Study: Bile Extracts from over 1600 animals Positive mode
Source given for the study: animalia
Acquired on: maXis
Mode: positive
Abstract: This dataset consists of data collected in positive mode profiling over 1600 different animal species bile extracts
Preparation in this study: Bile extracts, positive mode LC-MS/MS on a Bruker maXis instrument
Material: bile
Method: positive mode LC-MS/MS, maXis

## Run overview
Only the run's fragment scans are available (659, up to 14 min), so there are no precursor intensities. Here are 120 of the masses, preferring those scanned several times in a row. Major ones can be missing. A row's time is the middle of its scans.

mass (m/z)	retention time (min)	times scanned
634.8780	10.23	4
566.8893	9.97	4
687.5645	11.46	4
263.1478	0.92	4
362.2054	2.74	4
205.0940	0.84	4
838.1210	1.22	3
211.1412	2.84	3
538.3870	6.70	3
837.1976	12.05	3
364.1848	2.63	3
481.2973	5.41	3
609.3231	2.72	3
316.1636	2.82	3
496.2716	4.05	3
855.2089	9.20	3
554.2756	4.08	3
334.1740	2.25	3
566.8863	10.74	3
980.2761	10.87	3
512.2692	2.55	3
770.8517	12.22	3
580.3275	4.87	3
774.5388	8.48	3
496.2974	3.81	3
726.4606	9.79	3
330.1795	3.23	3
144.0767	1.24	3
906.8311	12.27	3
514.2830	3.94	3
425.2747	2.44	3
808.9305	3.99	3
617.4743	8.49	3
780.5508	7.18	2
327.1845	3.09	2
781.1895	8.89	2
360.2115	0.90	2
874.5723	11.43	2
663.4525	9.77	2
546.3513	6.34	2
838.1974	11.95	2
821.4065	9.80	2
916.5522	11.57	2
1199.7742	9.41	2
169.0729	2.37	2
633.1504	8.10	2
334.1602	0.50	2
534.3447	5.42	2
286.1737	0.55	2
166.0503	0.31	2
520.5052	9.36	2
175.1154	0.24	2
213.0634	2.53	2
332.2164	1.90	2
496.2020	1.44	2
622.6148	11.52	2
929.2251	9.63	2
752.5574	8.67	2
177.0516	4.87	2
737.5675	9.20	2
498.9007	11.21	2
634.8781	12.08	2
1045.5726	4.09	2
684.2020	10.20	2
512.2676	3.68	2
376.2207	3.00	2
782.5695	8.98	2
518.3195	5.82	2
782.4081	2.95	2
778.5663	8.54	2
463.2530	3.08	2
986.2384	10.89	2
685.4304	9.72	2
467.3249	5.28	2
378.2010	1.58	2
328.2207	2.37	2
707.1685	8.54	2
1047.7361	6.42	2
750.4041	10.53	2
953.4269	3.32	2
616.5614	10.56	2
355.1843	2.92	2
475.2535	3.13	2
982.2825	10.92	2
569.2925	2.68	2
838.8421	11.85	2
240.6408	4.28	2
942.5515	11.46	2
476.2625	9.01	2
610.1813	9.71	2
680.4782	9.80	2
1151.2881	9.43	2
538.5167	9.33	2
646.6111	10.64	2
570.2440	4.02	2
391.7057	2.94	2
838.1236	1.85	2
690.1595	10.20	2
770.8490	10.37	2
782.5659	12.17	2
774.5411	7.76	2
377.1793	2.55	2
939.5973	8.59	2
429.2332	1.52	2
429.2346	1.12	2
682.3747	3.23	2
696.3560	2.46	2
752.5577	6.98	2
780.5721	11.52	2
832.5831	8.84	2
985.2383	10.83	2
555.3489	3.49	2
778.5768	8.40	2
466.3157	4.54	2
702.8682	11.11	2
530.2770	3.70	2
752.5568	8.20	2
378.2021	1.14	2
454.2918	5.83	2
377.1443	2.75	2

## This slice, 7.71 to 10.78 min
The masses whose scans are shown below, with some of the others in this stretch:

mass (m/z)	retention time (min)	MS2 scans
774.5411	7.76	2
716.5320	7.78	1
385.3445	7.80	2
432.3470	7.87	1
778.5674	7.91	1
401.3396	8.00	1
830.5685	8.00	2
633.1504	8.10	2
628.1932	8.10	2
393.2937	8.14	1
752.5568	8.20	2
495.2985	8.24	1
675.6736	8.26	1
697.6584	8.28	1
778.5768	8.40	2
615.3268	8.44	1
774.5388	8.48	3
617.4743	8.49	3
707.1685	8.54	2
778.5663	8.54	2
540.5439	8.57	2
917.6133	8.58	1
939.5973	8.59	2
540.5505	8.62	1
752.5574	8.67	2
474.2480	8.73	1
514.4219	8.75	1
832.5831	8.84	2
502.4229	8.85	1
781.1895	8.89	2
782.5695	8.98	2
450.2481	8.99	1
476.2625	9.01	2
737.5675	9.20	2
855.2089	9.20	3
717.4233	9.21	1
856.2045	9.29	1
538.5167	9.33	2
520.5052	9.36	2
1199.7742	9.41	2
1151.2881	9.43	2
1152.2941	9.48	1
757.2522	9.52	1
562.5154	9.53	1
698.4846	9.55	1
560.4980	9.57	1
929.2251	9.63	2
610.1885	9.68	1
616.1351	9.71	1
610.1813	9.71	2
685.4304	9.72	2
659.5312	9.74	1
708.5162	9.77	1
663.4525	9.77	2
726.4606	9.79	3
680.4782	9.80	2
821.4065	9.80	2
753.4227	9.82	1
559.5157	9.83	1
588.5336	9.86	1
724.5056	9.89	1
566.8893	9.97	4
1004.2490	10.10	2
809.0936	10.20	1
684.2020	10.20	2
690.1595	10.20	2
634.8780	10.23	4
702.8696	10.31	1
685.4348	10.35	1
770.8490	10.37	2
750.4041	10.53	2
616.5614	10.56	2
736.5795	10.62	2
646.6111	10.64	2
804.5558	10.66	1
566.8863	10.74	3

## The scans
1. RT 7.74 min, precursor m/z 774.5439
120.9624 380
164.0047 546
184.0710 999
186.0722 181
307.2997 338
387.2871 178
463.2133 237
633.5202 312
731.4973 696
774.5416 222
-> Tentative composition C45H77NO7P+. Likely class: Glycerophospholipids.
Fragment ions:
  184.0710 = C5H15NO4P+
  307.2997 = C21H39O+
  387.2871 = C25H39O3+
  731.4973 = C43H72O7P+ (loss of C2H5N)
  774.5416 = precursor

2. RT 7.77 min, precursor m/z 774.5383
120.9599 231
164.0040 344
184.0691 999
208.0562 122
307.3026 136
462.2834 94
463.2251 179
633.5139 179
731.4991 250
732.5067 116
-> The ion is C43H78NNaO7P+. Another ion of the same compound would help confirm this.
Fragment ions:
  208.0562 = C8H11NNaO4+
  307.3026 = C21H39O+
  463.2251 = C23H37NaO6P+
  731.4991 = C41H73NaO7P+ (loss of C2H5N)

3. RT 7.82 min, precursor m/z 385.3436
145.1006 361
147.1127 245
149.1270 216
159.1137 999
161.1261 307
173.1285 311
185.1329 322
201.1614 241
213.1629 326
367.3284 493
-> Tentative composition C27H45O+. Some main peaks are unassigned, so the spectrum may be mixed.

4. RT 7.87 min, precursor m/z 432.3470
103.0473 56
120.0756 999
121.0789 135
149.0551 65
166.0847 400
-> Tentative composition C27H46NO3+. A better scan would help confirm this. Some main peaks are unassigned, so the spectrum may be mixed.

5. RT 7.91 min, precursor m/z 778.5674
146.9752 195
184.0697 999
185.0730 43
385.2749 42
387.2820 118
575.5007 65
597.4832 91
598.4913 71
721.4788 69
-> Tentative composition C45H81NO7P+.

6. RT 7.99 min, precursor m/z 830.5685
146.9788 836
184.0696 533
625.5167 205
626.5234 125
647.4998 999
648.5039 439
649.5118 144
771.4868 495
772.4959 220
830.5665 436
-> C46H82NNaO8P+; most likely C46H82NO8P as [M+Na]+. No structure assigned. Likely class: Glycerophospholipids.
Fragment ions:
  771.4868 = C43H73NaO8P+ (loss of C3H9N)
  772.4959 = C42H72NNaO8P+ (loss of C4H10)
  830.5665 = precursor

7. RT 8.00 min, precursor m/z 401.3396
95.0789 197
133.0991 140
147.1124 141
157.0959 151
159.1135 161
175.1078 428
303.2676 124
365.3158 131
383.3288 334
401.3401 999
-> The ion is C27H45O2+.

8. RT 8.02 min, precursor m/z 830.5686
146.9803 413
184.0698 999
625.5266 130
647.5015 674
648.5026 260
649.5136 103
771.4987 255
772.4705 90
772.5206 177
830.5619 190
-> Tentative composition C48H81NO8P+.

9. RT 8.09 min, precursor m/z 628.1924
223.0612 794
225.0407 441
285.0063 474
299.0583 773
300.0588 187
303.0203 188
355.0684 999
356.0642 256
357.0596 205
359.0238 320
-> Reads as siloxane background ion.

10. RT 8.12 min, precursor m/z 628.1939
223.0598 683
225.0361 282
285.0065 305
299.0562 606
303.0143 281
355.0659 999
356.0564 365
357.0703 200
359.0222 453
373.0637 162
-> Reads as siloxane background ion. A better scan would help confirm this.

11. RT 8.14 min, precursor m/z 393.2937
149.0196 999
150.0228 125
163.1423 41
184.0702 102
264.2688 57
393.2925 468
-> C22H42NaO4+; most likely C22H42O4 as [M+Na]+. No structure assigned.
Ranked candidates for C22H42O4 [M+Na]+:
  Dioctyl adipate, CCCCCCCCOC(=O)CCCCC(=O)OCCCCCCCC 0.22
  not listed 0.78

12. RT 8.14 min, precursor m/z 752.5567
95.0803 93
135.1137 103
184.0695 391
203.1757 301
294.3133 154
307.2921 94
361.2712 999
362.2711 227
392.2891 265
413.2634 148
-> The ion is C43H79NO7P+. Likely class: Glycerophospholipids.
Fragment ions:
  294.3133 = C20H40N+
  361.2712 = C23H37O3+
  362.2711 = C22H36NO3+
  392.2891 = C20H43NO4P+

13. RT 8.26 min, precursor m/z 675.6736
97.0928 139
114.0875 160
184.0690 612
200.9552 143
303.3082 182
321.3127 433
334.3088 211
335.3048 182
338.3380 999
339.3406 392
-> The ion is C44H87N2O2+. A better scan would help confirm this.
Fragment ions:
  321.3127 = C22H41O+
  334.3088 = C22H40NO+
  335.3048 = C21H39N2O+
  338.3380 = C22H44NO+

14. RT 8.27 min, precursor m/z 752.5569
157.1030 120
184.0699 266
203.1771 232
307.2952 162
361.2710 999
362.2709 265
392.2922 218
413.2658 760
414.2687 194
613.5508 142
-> C43H79NO7P+; most likely C43H78NO7P as [M+H]+. No structure assigned. Likely class: Glycerophospholipids.
Fragment ions:
  203.1771 = C15H23+
  361.2710 = C23H37O3+
  362.2709 = C22H36NO3+

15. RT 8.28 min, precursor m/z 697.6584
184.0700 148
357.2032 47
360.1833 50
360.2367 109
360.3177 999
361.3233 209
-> The ion is C44H86N2NaO2+. Another ion of the same compound would help confirm this. Some main peaks are unassigned, so the spectrum may be mixed.

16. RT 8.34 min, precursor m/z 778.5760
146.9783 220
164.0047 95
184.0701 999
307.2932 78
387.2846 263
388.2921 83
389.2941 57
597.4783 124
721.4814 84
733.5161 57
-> Tentative composition C45H81NO7P+.

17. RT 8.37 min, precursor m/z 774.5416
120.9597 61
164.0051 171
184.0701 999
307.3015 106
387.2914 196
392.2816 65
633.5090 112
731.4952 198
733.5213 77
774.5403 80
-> Tentative composition C45H77NO7P+.

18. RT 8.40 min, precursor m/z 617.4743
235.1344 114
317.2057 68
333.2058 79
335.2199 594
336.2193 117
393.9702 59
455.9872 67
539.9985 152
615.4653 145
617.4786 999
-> C36H66NaO6+; most likely C36H66O6 as [M+Na]+. No structure assigned. A better scan would help confirm this.
Fragment ions:
  235.1344 = C14H19O3+
  317.2057 = C18H30NaO3+
  617.4786 = precursor

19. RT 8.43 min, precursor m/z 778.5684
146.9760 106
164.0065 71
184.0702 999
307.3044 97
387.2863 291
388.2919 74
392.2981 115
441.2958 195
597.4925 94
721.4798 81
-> Tentative composition C45H81NO7P+.

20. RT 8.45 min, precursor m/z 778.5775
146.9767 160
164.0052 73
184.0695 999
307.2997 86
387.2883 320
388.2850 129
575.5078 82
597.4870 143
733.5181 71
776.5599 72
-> Tentative composition C45H81NO7P+. A better scan would help confirm this.

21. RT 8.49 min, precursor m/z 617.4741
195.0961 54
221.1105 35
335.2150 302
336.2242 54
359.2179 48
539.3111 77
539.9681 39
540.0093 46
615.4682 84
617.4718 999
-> C36H66NaO6+; most likely C36H66O6 as [M+Na]+. No structure assigned. Likely class: Fatty Acyls. A better scan would help confirm this.
Fragment ions:
  335.2150 = C18H32NaO4+
  359.2179 = C20H32NaO4+
  617.4718 = precursor

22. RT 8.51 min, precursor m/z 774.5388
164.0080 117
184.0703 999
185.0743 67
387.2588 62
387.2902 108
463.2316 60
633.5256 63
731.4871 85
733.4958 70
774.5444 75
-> Tentative composition C45H77NO7P+.

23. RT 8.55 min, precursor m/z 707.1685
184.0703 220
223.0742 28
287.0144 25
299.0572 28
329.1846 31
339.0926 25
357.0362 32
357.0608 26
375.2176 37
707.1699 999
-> Reads as siloxane background ion. A better scan would help confirm this.

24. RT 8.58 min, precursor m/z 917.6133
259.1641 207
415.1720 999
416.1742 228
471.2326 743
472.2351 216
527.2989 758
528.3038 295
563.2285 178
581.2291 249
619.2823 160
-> Tentatively CC(C)(C)c1cc(CCC(=O)OCC(CO)(COC(=O)CCc2cc(C(C)(C)C)c(O)c(C(C)(C)C)c2)COC(=O)CCc2cc(C(C)(C)C)c(O)c(C(C)(C)C)c2)cc(C(C)(C)C)c1O (C56H84O10, [M+H]+). A better scan would help confirm this.
Ranked candidates for C56H84O10 [M+H]+:
  CC(C)(C)c1cc(CCC(=O)OCC(CO)(COC(=O)CCc2cc(C(C)(C)C)c(O)c(C(C)(C)C)c2)COC(=O)CCc2cc(C(C)(C)C)c(O)c(C(C)(C)C)c2)cc(C(C)(C)C)c1O 0.67
  not listed 0.33
Fragment ions:
  527.2989 = C31H43O7+
  563.2285 = C32H35O9+
  619.2823 = C36H43O9+

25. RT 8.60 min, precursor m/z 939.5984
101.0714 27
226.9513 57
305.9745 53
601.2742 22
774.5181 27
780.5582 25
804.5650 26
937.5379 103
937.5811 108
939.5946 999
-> Comes out with scan 24, and together they fit one molecule, C56H84O10, as [M+H]+ there and [M+Na]+ here. Without that clue: Tentative composition C51H88O13P+. A better scan would help confirm this.

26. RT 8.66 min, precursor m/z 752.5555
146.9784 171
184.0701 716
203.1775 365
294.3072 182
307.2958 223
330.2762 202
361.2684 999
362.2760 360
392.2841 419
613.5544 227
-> The ion is C43H79NO7P+. Likely class: Glycerophospholipids.
Fragment ions:
  203.1775 = C15H23+
  307.2958 = C21H39O+
  613.5544 = C41H73O3+

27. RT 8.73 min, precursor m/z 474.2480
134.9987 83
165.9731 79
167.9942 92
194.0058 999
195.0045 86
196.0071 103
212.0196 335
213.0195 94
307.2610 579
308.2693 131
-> C27H40NO2S2+; most likely C27H39NO2S2 as [M+H]+. No structure assigned. Likely class: Benzothiazoles.
Ranked candidates for C27H39NO2S2 [M+H]+:
  CCCCCC=CCC=CCCCCCCCC(=O)OCCSc1nc2ccccc2s1 (in silico) 0.22
  not listed 0.78
Fragment ions:
  167.9942 = C7H6NS2+
  212.0196 = C9H10NOS2+
  307.2610 = C20H35O2+

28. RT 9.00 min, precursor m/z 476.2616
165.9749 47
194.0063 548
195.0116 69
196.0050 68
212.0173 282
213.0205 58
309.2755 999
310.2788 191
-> C27H42NO2S2+; most likely C27H41NO2S2 as [M+H]+. No structure assigned. Likely class: Benzothiazoles.
Ranked candidates for C27H41NO2S2 [M+H]+:
  CCCCCCCCC=CCCCCCCCC(=O)OCCSc1nc2ccccc2s1 (in silico) 0.22
  not listed 0.78
Fragment ions:
  309.2755 = C20H37O2+

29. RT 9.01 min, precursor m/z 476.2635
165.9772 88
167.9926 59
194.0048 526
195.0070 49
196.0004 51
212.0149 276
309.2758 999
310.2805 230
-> C27H42NO2S2+; most likely C27H41NO2S2 as [M+H]+. No structure assigned.
Ranked candidates for C27H41NO2S2 [M+H]+:
  CCCCCCCCC=CCCCCCCCC(=O)OCCSc1nc2ccccc2s1 (in silico) 0.22
  not listed 0.78
Fragment ions:
  165.9772 = C7H4NS2+
  167.9926 = C7H6NS2+
  309.2758 = C20H37O2+

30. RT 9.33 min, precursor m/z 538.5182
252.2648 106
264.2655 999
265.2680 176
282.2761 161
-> Level 3: Cer 18:1;O2/16:0 | C34H67NO3 | [M+H]+.
Fragment ions:
  264.2655 = C18H34N+
  282.2761 = C18H36NO+

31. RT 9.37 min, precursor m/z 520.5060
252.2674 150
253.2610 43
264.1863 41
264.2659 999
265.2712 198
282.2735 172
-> Comes out with scan 30, and the two masses fit one molecule, C34H67NO3, as [M+H]+ there and [M+H-H2O]+ here. Lipid: Cer 18:1;O2/16:0 (C34H67NO3, [M+H-H2O]+). Double-bond positions are not determined.
Fragment ions:
  252.2674 = C17H34N+
  264.2659 = C18H34N+

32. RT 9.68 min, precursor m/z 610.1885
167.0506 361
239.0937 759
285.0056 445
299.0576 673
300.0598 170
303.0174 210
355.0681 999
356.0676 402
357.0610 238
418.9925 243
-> Reads as siloxane background ion.

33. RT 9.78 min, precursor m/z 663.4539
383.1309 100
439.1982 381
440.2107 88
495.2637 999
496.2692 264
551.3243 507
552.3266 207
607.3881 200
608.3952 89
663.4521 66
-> [M+H]+ of Tris(2,4-di-tert-butylphenyl)phosphate (C42H63O4P); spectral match. CC(C)(C)c1ccc(OP(=O)(Oc2ccc(C(C)(C)C)cc2C(C)(C)C)Oc2ccc(C(C)(C)C)cc2C(C)(C)C)c(C(C)(C)C)c1.
Fragment ions:
  495.2637 = C30H40O4P+
  551.3243 = C34H48O4P+
  607.3881 = C38H56O4P+ (loss of C4H8)
  663.4521 = precursor

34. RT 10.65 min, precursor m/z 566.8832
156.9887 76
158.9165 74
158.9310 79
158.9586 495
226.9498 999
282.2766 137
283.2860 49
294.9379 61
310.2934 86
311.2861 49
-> Reads as inorganic or metal-containing ion.

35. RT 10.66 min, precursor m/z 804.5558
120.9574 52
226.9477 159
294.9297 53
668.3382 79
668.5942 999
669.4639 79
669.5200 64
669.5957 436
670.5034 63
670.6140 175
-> A weak lead: PC 38:6;O, C46H80NO9P, [M+H-H2O]+. A better scan would help confirm this.
Fragment ions:
  669.5200 = C39H74O6P+

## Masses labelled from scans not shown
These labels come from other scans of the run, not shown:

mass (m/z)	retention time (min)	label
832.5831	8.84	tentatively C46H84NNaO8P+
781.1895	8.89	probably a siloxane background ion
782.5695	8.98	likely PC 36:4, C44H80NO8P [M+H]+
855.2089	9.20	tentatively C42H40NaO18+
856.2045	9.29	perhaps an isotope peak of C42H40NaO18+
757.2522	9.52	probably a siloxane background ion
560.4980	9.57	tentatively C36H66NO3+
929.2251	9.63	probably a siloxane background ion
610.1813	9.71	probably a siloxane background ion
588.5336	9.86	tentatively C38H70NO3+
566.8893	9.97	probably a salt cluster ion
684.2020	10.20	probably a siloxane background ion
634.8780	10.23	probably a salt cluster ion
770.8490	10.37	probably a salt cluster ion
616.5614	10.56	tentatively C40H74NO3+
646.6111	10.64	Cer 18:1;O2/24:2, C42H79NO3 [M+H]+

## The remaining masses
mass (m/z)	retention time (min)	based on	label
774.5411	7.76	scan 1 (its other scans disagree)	tentatively C45H77NO7P+
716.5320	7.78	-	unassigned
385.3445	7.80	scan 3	tentatively C27H45O+ (the spectrum may be mixed)
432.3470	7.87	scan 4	tentatively C27H46NO3+ (the spectrum may be mixed)
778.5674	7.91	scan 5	tentatively C45H81NO7P+
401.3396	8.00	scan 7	probably C27H45O2+
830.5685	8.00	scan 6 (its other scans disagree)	probably C46H82NO8P [M+Na]+
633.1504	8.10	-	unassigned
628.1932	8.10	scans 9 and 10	probably a siloxane background ion
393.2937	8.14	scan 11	probably C22H42O4 [M+Na]+
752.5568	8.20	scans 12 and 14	probably C43H78NO7P [M+H]+
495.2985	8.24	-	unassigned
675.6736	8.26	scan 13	probably C44H87N2O2+
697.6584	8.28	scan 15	probably C44H86N2NaO2+ (the spectrum may be mixed)
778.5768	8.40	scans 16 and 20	tentatively C45H81NO7P+
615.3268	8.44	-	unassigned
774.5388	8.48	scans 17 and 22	tentatively C45H77NO7P+
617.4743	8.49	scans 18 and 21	probably C36H66O6 [M+Na]+
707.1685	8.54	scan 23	probably a siloxane background ion
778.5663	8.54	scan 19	tentatively C45H81NO7P+
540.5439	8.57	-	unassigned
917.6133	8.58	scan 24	tentatively CC(C)(C)c1cc(CCC(=O)OCC(CO)(COC(=O)CCc2cc(C(C)(C)C)c(O)c(C(C)(C)C)c2)COC(=O)CCc2cc(C(C)(C)C)c(O)c(C(C)(C)C)c2)cc(C(C)(C)C)c1O, C56H84O10 [M+H]+, usually a lab contaminant
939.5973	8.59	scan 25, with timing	tentatively C51H88O13P+, though it may just be [M+Na]+ of the molecule that gives 917.6133 (C56H84O10), usually a lab contaminant
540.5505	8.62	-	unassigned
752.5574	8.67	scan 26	C43H79NO7P+
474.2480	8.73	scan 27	probably C27H39NO2S2 [M+H]+
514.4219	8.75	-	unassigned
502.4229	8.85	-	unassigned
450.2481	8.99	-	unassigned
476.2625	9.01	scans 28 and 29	probably C27H41NO2S2 [M+H]+
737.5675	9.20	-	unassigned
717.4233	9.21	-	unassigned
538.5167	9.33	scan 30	Cer 18:1;O2/16:0, C34H67NO3 [M+H]+
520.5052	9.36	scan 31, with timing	probably [M+H-H2O]+ of the molecule that gives 538.5167 (Cer 18:1;O2/16:0)
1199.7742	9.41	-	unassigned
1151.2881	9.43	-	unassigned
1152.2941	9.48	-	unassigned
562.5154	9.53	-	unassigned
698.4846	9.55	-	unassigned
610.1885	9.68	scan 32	probably a siloxane background ion
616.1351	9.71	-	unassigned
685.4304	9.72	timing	probably [M+Na]+ of the molecule that gives 663.4525 (putatively Tris(2,4-di-tert-butylphenyl)phosphate), usually a lab contaminant
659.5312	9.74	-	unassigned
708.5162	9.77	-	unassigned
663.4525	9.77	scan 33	putatively Tris(2,4-di-tert-butylphenyl)phosphate, C42H63O4P [M+H]+, usually a lab contaminant
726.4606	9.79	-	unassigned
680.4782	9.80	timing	probably [M+NH4]+ of the molecule that gives 663.4525 (putatively Tris(2,4-di-tert-butylphenyl)phosphate), usually a lab contaminant
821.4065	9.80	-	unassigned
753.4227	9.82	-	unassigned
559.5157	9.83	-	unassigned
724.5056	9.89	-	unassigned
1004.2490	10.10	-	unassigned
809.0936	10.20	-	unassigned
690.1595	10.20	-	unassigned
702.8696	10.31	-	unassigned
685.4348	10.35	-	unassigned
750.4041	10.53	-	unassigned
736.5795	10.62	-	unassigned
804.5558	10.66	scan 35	tentatively PC 38:6;O, C46H80NO9P [M+H-H2O]+
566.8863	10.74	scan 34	probably an inorganic or metal-containing ion

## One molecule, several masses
- At 9.33 min, 2 masses probably come from one molecule, Cer 18:1;O2/16:0 (C34H67NO3): 538.5167 [M+H]+ and 520.5052 [M+H-H2O]+.
- At 9.77 min, 3 masses probably come from one molecule, putatively Tris(2,4-di-tert-butylphenyl)phosphate (C42H63O4P), usually a lab contaminant: 663.4525 [M+H]+, 685.4304 [M+Na]+ and 680.4782 [M+NH4]+.